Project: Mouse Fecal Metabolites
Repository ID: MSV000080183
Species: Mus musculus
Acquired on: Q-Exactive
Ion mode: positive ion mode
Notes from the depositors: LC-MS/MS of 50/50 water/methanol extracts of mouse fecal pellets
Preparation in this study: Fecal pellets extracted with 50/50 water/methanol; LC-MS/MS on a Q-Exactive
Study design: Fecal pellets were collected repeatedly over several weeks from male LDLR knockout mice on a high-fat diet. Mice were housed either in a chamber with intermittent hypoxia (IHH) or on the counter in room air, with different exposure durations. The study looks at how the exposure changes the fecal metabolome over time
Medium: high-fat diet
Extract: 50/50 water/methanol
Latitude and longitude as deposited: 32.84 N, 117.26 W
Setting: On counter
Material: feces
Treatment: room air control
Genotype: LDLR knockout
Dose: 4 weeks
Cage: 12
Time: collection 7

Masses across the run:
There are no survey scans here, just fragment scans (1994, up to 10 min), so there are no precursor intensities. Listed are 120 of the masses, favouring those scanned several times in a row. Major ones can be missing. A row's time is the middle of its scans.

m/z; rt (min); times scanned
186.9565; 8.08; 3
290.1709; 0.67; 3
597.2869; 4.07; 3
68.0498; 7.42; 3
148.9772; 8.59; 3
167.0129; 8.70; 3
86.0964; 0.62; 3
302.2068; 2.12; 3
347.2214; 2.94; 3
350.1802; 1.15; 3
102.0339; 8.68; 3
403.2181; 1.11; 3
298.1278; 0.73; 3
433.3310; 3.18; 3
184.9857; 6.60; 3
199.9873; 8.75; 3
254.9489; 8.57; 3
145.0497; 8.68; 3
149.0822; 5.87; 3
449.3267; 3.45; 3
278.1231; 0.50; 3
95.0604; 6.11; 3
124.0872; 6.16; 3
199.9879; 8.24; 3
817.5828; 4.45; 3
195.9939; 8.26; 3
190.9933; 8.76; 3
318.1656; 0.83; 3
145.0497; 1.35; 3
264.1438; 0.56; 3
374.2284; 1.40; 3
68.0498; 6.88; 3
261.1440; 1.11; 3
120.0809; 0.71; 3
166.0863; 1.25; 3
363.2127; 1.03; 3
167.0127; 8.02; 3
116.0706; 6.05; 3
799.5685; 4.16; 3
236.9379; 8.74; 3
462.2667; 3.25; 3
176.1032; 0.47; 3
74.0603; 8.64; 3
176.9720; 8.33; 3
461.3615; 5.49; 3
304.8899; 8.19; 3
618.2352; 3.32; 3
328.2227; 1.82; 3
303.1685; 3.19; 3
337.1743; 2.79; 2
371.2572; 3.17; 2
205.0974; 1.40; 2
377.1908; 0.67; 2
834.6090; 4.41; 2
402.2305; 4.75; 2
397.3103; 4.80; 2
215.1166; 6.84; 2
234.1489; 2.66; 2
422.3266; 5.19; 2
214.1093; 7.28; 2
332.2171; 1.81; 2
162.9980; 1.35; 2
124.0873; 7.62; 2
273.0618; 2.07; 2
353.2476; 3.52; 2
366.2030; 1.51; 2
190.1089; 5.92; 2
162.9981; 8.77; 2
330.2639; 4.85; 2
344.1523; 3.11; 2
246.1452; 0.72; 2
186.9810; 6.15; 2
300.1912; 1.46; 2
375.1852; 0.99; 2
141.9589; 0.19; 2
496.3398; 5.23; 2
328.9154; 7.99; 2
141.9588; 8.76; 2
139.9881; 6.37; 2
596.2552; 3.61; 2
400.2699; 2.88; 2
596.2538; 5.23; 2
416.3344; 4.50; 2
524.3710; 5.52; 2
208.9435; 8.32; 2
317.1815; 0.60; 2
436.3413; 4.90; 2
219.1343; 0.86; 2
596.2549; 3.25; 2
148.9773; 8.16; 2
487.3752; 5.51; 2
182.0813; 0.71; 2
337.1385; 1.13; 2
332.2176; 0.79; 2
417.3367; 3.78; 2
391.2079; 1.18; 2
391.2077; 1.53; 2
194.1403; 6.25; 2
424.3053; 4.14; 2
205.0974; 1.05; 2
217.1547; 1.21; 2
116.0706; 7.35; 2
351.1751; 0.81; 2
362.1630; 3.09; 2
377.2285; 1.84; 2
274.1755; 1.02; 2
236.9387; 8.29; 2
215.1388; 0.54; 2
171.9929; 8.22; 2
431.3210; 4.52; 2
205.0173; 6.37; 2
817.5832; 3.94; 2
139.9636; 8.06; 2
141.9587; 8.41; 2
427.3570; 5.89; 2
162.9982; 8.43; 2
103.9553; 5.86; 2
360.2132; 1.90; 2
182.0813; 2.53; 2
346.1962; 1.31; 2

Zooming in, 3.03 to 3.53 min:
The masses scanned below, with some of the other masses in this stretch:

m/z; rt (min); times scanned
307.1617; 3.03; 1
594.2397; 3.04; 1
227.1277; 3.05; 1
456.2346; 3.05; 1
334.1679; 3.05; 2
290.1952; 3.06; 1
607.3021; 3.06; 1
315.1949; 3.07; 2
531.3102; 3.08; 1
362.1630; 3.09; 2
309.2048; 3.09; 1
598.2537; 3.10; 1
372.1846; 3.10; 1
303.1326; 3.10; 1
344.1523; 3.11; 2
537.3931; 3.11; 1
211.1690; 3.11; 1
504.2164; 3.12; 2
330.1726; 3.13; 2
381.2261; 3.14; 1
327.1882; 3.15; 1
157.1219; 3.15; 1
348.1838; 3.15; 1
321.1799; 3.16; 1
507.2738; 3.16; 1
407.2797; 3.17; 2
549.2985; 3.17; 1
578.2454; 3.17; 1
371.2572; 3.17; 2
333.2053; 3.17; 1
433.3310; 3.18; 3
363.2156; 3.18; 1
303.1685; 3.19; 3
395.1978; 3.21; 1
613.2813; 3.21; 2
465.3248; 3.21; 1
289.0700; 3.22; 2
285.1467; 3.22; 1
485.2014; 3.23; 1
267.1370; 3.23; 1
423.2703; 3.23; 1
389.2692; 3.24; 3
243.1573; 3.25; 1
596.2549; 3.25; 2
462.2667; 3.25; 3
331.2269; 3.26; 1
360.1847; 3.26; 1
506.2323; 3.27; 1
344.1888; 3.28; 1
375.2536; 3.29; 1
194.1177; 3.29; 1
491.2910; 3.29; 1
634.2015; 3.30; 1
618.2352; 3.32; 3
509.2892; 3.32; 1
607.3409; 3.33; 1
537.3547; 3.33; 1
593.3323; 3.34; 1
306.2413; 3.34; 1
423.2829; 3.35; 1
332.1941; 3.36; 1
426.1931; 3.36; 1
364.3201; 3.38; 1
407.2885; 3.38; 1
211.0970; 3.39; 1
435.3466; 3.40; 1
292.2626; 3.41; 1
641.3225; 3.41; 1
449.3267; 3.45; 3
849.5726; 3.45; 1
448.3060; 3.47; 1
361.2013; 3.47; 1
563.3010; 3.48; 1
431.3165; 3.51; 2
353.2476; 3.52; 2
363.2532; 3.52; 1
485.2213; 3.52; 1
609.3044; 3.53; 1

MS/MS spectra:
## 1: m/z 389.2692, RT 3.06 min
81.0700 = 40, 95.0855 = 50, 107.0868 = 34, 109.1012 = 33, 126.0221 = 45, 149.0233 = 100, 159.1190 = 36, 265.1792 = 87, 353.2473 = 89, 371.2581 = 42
Precursor loses H2O to 371.2581, 2 H2O to 353.2473. Low-mass fragments fit 109.1012 C8H13+, 107.0868 C8H11+, 95.0855 C7H11+, 81.0700 C6H9+.

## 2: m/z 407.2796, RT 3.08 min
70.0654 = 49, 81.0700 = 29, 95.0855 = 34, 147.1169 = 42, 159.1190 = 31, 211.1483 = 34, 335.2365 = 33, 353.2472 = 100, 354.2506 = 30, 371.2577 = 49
Precursor loses 2 H2O to 371.2577, 3 H2O to 353.2472. Low-mass fragments fit 147.1169 C11H15+, 95.0855 C7H11+, 81.0700 C6H9+, 70.0654 C4H8N+. Possible markers: 70.0654 (proline immonium).

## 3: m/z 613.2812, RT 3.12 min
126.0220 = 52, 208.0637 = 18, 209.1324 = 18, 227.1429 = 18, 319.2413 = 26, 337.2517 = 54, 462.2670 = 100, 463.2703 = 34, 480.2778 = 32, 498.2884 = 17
[M+NH4]+ of C26H45NO10S2; a weak lead is 3-Sulfocholyltaurine, CC(CCC(=O)NCCS(=O)(=O)O)C1CCC2C3C(O)CC4CC(OS(=O)(=O)O)CCC4(C)C3CC(O)C12C or something close to it. Estimated probability 0.52. Likely class: Steroids and steroid derivatives.
Ranked candidates for C26H45NO10S2 [M+NH4]+:
  3-Sulfocholyltaurine, CC(CCC(=O)NCCS(=O)(=O)O)C1CCC2C3C(O)CC4CC(OS(=O)(=O)O)CCC4(C)C3CC(O)C12C 28%
  CC(CCC(=O)NCCS(=O)(=O)O)C1CCC2C3C(OS(=O)(=O)O)CC4CC(O)CCC4(C)C3CC(O)C12C 14%
  CC(CCC(=O)NCCS(=O)(=O)O)C1CCC2C3C(O)CC4CC(O)CCC4(C)C3CC(OS(=O)(=O)O)C12C (in silico) 3%
  none of these 55%
Peak assignments:
  498.2884 C23H48NO6S2+
  462.2670 C22H40NO9+
  227.1429 C16H19O+
  208.0637 C7H14NO4S+
  126.0220 C2H8NO3S+

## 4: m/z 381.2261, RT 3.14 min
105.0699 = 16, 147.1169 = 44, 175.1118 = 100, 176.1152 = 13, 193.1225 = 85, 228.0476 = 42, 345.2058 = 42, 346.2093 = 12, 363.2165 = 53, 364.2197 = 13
Likely formula C21H32O6 ([M+H]+, ion C21H33O6+). Estimated probability 0.75.
Peak assignments:
  363.2165 C21H31O5+ (H2O lost)
  345.2058 C21H29O4+ (2 H2O lost)
  193.1225 C12H17O2+
  175.1118 C12H15O+
  147.1169 C11H15+
  105.0699 C8H9+

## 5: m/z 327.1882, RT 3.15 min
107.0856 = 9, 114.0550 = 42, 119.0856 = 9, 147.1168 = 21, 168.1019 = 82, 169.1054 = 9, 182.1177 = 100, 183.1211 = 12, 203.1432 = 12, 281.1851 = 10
Tentative composition C16H27N2O5+. Estimated probability 0.72.
Peak assignments:
  281.1851 C15H25N2O3+ (CH2O2 lost)
  203.1432 C14H19O+
  182.1177 C10H16NO2+
  168.1019 C9H14NO2+
  147.1168 C11H15+
  119.0856 C9H11+
  114.0550 C5H8NO2+
  107.0856 C8H11+

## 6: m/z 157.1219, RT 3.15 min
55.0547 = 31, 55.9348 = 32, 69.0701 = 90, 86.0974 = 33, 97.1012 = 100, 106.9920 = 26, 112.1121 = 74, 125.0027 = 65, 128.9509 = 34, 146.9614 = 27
Precursor loses C2H4O2 to 97.1012. Low-mass fragments fit 112.1121 C7H14N+, 97.1012 C7H13+, 86.0974 C5H12N+, 69.0701 C5H9+, 55.0547 C4H7+. Possible markers: 86.0974 (leucine or isoleucine immonium).

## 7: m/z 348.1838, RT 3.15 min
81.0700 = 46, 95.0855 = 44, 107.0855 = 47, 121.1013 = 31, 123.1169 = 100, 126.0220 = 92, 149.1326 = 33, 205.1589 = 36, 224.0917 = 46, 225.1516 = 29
Tentative composition C16H30NO5S+. Estimated probability 0.53.
Peak assignments:
  205.1589 C14H21O+
  149.1326 C11H17+
  126.0220 C2H8NO3S+
  123.1169 C9H15+
  121.1013 C9H13+
  107.0855 C8H11+
  95.0855 C7H11+
  81.0700 C6H9+

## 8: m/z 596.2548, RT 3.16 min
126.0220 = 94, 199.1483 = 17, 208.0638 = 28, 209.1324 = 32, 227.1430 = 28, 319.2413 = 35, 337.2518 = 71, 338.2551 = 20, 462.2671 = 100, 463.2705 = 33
[M+H]+ of C26H45NO10S2; a weak lead is 3-Sulfocholyltaurine, CC(CCC(=O)NCCS(=O)(=O)O)C1CCC2C3C(O)CC4CC(OS(=O)(=O)O)CCC4(C)C3CC(O)C12C or something close to it. Estimated probability 0.52. Likely class: Steroids and steroid derivatives.
Ranked candidates for C26H45NO10S2 [M+H]+:
  3-Sulfocholyltaurine, CC(CCC(=O)NCCS(=O)(=O)O)C1CCC2C3C(O)CC4CC(OS(=O)(=O)O)CCC4(C)C3CC(O)C12C 40%
  CC(CCC(=O)NCCS(=O)(=O)O)C1CCC2C3C(OS(=O)(=O)O)CC4CC(O)CCC4(C)C3CC(O)C12C 13%
  CC(CCC(=O)NCCS(=O)(=O)O)C1CCC2C3C(OS(=O)(=O)O)C(O)C4CC(O)CCC4(C)C3CCC12C 6%
  none of these 41%
Peak assignments:
  462.2671 C22H40NO9+
  337.2518 C24H33O+
  319.2413 C24H31+
  227.1430 C16H19O+
  209.1324 C16H17+
  208.0638 C7H14NO4S+
  199.1483 C15H19+
  126.0220 C2H8NO3S+

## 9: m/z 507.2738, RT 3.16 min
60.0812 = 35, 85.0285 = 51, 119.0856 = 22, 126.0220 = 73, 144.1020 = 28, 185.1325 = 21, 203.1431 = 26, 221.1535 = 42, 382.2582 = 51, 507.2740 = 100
Likely formula C23H42N2O8S ([M+H]+, ion C23H43N2O8S+). Estimated probability 0.78.
Ranked candidates for C23H42N2O8S [M+H]+:
  C[N+](C)(C)CC(CC(=O)[O-])OC(=O)CCCCCCCC=CCCCC(=O)NCCS(=O)(=O)O (in silico) 11%
  none of these 89%
Peak assignments:
  507.2740 precursor
  382.2582 C21H36NO5+
  221.1535 C14H21O2+
  203.1431 C14H19O+
  185.1325 C14H17+
  144.1020 C7H14NO2+
  126.0220 C2H8NO3S+
  119.0856 C9H11+
  85.0285 C4H5O2+
  60.0812 C3H10N+

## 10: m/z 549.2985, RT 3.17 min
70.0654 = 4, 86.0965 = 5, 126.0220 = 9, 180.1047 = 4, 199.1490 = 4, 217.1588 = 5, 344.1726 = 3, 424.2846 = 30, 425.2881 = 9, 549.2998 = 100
Low-mass fragments fit 86.0965 C5H12N+, 70.0654 C4H8N+. Possible markers: 86.0965 (leucine or isoleucine immonium). Formula candidates: C29H45N2O6S+, score 0.26.

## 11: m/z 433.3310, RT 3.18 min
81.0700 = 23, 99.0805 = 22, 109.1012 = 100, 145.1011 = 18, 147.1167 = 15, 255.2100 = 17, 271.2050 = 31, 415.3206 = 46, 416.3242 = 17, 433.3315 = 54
Precursor ion composition C27H45O4+; no structure assigned.
Peak assignments:
  433.3315 precursor
  415.3206 C27H43O3+ (H2O lost)
  271.2050 C19H27O+
  255.2100 C19H27+
  147.1167 C11H15+
  145.1011 C11H13+
  109.1012 C8H13+
  99.0805 C6H11O+
  81.0700 C6H9+

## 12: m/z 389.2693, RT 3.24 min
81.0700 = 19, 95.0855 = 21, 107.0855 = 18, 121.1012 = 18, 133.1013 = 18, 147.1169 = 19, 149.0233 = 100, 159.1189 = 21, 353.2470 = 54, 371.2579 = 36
Ion formula C24H37O4+; adduct and structure open. May be an in-source fragment. Estimated probability 1.00.
Peak assignments:
  371.2579 C24H35O3+ (H2O lost)
  353.2470 C24H33O2+ (2 H2O lost)
  149.0233 C8H5O3+
  147.1169 C11H15+
  133.1013 C10H13+
  121.1012 C9H13+
  107.0855 C8H11+
  95.0855 C7H11+
  81.0700 C6H9+

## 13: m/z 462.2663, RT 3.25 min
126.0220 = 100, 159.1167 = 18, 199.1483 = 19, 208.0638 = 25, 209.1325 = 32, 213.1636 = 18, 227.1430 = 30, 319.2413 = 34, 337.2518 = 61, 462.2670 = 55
Tentative composition C26H40NO4S+. Estimated probability 0.64.
Peak assignments:
  462.2670 precursor
  337.2518 C24H33O+
  319.2413 C24H31+
  227.1430 C16H19O+
  213.1636 C16H21+
  209.1325 C16H17+
  208.0638 C7H14NO4S+
  199.1483 C15H19+
  159.1167 C12H15+
  126.0220 C2H8NO3S+

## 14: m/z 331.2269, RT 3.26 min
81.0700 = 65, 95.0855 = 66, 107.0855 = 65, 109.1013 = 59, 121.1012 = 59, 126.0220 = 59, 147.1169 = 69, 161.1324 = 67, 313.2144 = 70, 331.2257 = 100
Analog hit: terpestacin | CC1=CCC2(C)C(=O)C(O)=C(C(C)CO)C2CC=C(C)C(O)CCC(C)=CCC1 | [M+H-H2O]+ | delta -54.0470 | -C4H6. Ion formula C21H31O3+. The formula is firmer than the structure.
Peak assignments:
  331.2257 precursor
  313.2144 C21H29O2+ (H2O lost)
  161.1324 C12H17+
  147.1169 C11H15+
  121.1012 C9H13+
  109.1013 C8H13+
  107.0855 C8H11+
  95.0855 C7H11+
  81.0700 C6H9+

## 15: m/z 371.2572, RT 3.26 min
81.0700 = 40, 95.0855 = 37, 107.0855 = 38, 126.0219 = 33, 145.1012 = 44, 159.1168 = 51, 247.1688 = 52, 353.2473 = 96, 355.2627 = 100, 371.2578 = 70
Precursor loses H2O to 353.2473. Low-mass fragments fit 159.1168 C12H15+, 145.1012 C11H13+, 107.0855 C8H11+, 95.0855 C7H11+, 81.0700 C6H9+.

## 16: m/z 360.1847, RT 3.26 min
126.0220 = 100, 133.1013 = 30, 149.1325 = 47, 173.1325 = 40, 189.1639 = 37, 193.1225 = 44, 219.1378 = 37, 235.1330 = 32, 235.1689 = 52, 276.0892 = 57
Likely formula C17H29NO5S ([M+H]+, ion C17H30NO5S+). Estimated probability 0.70.
Peak assignments:
  276.0892 C11H18NO5S+ (C6H12 lost)
  235.1689 C15H23O2+
  235.1330 C14H19O3+
  219.1378 C14H19O2+
  193.1225 C12H17O2+
  189.1639 C14H21+
  173.1325 C13H17+
  149.1325 C11H17+
  133.1013 C10H13+
  126.0220 C2H8NO3S+

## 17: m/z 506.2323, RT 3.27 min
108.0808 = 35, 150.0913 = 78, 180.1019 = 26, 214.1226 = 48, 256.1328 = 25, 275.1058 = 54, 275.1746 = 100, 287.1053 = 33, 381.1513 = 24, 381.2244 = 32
Low-mass fragments fit 108.0808 C7H10N+.

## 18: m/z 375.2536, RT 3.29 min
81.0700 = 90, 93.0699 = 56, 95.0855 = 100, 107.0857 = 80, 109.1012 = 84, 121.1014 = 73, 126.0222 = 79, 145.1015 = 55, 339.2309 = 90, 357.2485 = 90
Precursor loses 2 H2O to 339.2309. Low-mass fragments fit 145.1015 C11H13+, 121.1014 C9H13+, 109.1012 C8H13+, 107.0857 C8H11+, 95.0855 C7H11+, 93.0699 C7H9+, 81.0700 C6H9+.

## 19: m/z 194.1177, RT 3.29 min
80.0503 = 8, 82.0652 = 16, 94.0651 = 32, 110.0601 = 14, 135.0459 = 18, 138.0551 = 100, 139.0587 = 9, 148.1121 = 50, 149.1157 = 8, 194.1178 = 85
Likely formula C11H15NO2 ([M+H]+, ion C11H16NO2+). Estimated probability 0.75.
Peak assignments:
  194.1178 precursor
  148.1121 C10H14N+ (CH2O2 lost)
  138.0551 C7H8NO2+ (C4H8 lost)
  110.0601 C6H8NO+ (C5H8O lost)
  94.0651 C6H8N+
  82.0652 C5H8N+
  80.0503 C5H6N+

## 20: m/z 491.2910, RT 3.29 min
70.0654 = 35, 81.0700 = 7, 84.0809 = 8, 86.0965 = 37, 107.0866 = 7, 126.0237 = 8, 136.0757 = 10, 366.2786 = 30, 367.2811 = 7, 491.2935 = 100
Low-mass fragments fit 107.0866 C8H11+, 86.0965 C5H12N+, 84.0809 C5H10N+, 81.0700 C6H9+, 70.0654 C4H8N+. Possible markers: 86.0965 (leucine or isoleucine immonium), 84.0809 (lysine or pipecolate immonium), 70.0654 (proline immonium).

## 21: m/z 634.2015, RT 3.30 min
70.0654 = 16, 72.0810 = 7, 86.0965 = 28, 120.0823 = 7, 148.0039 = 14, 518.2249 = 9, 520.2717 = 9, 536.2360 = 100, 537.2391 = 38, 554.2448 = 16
Precursor loses SO3 to 554.2448. Low-mass fragments fit 86.0965 C5H12N+, 72.0810 C4H10N+, 70.0654 C4H8N+. Possible markers: 86.0965 (leucine or isoleucine immonium), 70.0654 (proline immonium).

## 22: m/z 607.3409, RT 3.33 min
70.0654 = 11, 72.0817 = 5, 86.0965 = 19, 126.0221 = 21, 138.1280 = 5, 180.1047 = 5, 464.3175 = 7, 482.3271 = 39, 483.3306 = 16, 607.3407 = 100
Low-mass fragments fit 138.1280 C9H16N+, 86.0965 C5H12N+, 72.0817 C4H10N+, 70.0654 C4H8N+. Possible markers: 86.0965 (leucine or isoleucine immonium), 70.0654 (proline immonium).

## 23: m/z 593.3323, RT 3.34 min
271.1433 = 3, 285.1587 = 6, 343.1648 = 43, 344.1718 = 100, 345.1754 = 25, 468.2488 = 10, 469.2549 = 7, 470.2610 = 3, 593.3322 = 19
Likely formula C33H44N4O6 ([M+H]+, ion C33H45N4O6+). Estimated probability 0.74. Likely class: Tetrapyrroles and derivatives.
Ranked candidates for C33H44N4O6 [M+H]+:
  CCC1=C(C)C(Cc2[nH]c(C=C3N=C(CC4NC(=O)C(C)C4CC)C(C)=C3CCC(=O)O)c(CCC(=O)O)c2C)NC1=O (in silico) 16%
  none of these 84%
Peak assignments:
  593.3322 precursor
  468.2488 C26H34N3O5+
  343.1648 C19H23N2O4+
  285.1587 C17H21N2O2+

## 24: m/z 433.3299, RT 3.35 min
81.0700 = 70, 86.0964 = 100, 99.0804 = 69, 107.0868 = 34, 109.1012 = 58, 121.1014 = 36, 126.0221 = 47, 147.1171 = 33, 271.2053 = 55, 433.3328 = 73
Low-mass fragments fit 147.1171 C11H15+, 121.1014 C9H13+, 109.1012 C8H13+, 107.0868 C8H11+, 86.0964 C5H12N+, 81.0700 C6H9+. Possible markers: 86.0964 (leucine or isoleucine immonium).

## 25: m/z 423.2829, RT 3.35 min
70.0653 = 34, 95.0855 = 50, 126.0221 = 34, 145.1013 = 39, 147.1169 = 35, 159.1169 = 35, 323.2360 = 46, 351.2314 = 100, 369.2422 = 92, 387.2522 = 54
Low-mass fragments fit 159.1169 C12H15+, 147.1169 C11H15+, 145.1013 C11H13+, 95.0855 C7H11+, 70.0653 C4H8N+. Possible markers: 70.0653 (proline immonium).

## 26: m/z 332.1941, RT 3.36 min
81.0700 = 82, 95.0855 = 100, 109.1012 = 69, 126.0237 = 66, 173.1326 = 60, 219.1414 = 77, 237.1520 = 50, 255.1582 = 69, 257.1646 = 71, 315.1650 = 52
Tentative composition C20H27O4+. What was isolated is the M+1 isotope of that ion. Estimated probability 0.71.

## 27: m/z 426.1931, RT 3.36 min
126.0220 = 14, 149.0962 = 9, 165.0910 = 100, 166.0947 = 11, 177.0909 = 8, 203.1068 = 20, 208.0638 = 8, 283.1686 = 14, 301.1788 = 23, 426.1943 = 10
Likely formula C21H31NO6S ([M+H]+, ion C21H32NO6S+). Estimated probability 0.83.
Peak assignments:
  426.1943 precursor
  301.1788 C19H25O3+
  283.1686 C19H23O2+
  208.0638 C7H14NO4S+
  203.1068 C13H15O2+
  177.0909 C11H13O2+
  165.0910 C10H13O2+
  149.0962 C10H13O+
  126.0220 C2H8NO3S+

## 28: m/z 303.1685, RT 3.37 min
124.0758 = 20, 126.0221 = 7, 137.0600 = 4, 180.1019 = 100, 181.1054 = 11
Tentative composition C17H23N2O3+. Estimated probability 0.53.
Peak assignments:
  180.1019 C10H14NO2+
  124.0758 C7H10NO+

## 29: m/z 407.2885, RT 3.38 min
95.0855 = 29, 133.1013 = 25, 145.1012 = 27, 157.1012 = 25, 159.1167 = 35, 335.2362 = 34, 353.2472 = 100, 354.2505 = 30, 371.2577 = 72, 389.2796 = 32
Precursor loses H2O to 389.2796. Low-mass fragments fit 159.1167 C12H15+, 157.1012 C12H13+, 145.1012 C11H13+, 133.1013 C10H13+, 95.0855 C7H11+.

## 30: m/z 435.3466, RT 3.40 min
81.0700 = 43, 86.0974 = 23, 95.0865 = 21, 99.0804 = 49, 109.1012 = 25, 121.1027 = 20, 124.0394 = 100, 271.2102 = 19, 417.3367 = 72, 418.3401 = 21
Precursor loses H2O to 417.3367. Low-mass fragments fit 109.1012 C8H13+, 95.0865 C7H11+, 86.0974 C5H12N+, 81.0700 C6H9+. Possible markers: 86.0974 (leucine or isoleucine immonium).

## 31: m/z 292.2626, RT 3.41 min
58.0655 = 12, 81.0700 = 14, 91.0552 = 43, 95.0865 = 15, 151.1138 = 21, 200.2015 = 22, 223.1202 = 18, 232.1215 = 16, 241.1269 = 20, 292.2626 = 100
Ion formula C19H34NO+; adduct and structure open. A better scan would help confirm this.

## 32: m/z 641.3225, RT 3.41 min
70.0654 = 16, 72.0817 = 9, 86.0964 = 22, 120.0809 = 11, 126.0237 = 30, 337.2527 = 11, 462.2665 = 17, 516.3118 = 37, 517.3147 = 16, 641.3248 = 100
Low-mass fragments fit 120.0809 C8H10N+, 86.0964 C5H12N+, 72.0817 C4H10N+, 70.0654 C4H8N+. Possible markers: 120.0809 (phenylalanine immonium), 86.0964 (leucine or isoleucine immonium), 70.0654 (proline immonium).

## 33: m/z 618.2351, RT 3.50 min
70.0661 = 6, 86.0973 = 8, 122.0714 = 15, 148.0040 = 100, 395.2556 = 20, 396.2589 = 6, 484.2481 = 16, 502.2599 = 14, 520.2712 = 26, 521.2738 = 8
This mass peaks at the same time as that of scan 8, and the two masses fit one molecule, C26H45NO10S2, as [M+H]+ there and [M+Na]+ here. [M+Na]+ of C26H45NO10S2; a weak lead is 3-Sulfocholyltaurine, CC(CCC(=O)NCCS(=O)(=O)O)C1CCC2C3C(O)CC4CC(OS(=O)(=O)O)CCC4(C)C3CC(O)C12C or something close to it. Estimated probability 0.51. Likely class: Steroids and steroid derivatives.
Ranked candidates for C26H45NO10S2 [M+Na]+:
  3-Sulfocholyltaurine, CC(CCC(=O)NCCS(=O)(=O)O)C1CCC2C3C(O)CC4CC(OS(=O)(=O)O)CCC4(C)C3CC(O)C12C 14%
  CC(CCC(=O)NCCS(=O)(=O)O)C1CCC2C3C(OS(=O)(=O)O)CC4CC(O)CCC4(C)C3CC(O)C12C 9%
  CC(CCC(=O)NCCS(=O)(=O)O)C1CCC2C3C(OS(=O)(=O)O)C(O)C4CC(O)CCC4(C)C3CCC12C 7%
  none of these 70%
Peak assignments:
  520.2712 C26H43NNaO6S+ (H2O4S lost)
  86.0973 C5H12N+
  70.0661 C4H8N+

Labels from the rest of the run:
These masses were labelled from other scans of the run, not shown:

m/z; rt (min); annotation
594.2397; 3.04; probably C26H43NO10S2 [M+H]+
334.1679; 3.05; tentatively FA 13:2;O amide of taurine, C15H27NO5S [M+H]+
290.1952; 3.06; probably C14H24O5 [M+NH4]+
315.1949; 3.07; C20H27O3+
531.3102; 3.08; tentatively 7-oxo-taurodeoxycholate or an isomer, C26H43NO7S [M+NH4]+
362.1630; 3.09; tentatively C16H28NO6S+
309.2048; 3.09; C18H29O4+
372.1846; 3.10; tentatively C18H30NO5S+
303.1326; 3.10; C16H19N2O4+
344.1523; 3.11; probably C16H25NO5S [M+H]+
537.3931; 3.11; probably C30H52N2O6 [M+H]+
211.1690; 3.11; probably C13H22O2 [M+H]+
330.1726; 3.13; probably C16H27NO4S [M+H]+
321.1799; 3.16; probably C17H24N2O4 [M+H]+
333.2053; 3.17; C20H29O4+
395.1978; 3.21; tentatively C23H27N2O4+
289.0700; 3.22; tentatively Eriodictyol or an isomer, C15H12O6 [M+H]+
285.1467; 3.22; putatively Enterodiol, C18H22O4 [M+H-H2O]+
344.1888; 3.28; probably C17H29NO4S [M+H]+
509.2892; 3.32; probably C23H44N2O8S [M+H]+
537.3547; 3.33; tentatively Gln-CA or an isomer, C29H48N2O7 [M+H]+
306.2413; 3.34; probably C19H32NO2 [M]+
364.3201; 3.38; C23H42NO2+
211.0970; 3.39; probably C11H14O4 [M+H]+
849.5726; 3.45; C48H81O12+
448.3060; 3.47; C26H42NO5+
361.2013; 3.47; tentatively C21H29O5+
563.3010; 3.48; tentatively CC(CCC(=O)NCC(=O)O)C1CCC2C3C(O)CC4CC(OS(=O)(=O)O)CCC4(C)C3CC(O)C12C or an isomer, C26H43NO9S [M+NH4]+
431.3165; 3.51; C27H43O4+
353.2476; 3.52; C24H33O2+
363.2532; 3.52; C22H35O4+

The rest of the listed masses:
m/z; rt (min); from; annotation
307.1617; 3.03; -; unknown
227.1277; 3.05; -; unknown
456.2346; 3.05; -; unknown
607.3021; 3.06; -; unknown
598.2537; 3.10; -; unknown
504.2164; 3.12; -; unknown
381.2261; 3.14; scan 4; probably C21H32O6 [M+H]+
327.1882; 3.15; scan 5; tentatively C16H27N2O5+
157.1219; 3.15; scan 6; unknown
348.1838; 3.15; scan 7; tentatively C16H30NO5S+
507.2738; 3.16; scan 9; probably C23H42N2O8S [M+H]+
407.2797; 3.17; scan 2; unknown
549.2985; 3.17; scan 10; unknown
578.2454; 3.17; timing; probably [M+H-H2O]+ of the molecule that gives 596.2549 (tentatively 3-Sulfocholyltaurine or an isomer)
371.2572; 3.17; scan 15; unknown
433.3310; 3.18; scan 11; C27H45O4+
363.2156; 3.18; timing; probably [M+H-H2O]+ of the molecule that gives 381.2261 (C21H32O6)
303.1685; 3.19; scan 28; tentatively C17H23N2O3+
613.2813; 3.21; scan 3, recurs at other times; tentatively 3-Sulfocholyltaurine or an isomer, C26H45NO10S2 [M+NH4]+ (perhaps background, or a peak's tail)
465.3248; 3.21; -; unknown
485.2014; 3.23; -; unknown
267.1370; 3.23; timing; probably [M+H-2H2O]+ of the molecule that gives 285.1467 (putatively Enterodiol)
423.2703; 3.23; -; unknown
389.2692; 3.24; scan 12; C24H37O4+
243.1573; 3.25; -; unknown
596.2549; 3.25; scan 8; tentatively 3-Sulfocholyltaurine or an isomer, C26H45NO10S2 [M+H]+
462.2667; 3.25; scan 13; tentatively C26H40NO4S+
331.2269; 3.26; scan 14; C21H31O3+
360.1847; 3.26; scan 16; probably C17H29NO5S [M+H]+
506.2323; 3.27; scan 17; unknown
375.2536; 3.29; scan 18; unknown
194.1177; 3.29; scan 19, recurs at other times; probably C11H15NO2 [M+H]+ (perhaps background, or a peak's tail)
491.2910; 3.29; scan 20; unknown
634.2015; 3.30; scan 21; unknown
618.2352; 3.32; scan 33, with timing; probably [M+Na]+ of the molecule that gives 596.2549 (tentatively 3-Sulfocholyltaurine or an isomer)
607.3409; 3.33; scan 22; unknown
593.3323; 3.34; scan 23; probably C33H44N4O6 [M+H]+
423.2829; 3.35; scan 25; unknown
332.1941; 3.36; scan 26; perhaps an isotope peak of C20H27O4+
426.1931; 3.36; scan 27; probably C21H31NO6S [M+H]+
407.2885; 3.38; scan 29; unknown
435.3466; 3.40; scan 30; unknown
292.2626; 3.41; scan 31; probably C19H34NO+
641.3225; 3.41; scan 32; unknown
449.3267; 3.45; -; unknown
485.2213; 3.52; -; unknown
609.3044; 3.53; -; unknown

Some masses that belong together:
- At 3.14 min, 2 masses probably come from one molecule, C21H32O6: 381.2261 [M+H]+ and 363.2156 [M+H-H2O]+.
- At 3.22 min, 2 masses probably come from one molecule, putatively Enterodiol (C18H22O4): 285.1467 [M+H-H2O]+ and 267.1370 [M+H-2H2O]+.
- At 3.25 min, 3 masses probably come from one molecule, tentatively 3-Sulfocholyltaurine or an isomer (C26H45NO10S2): 596.2549 [M+H]+, 618.2352 [M+Na]+ and 578.2454 [M+H-H2O]+.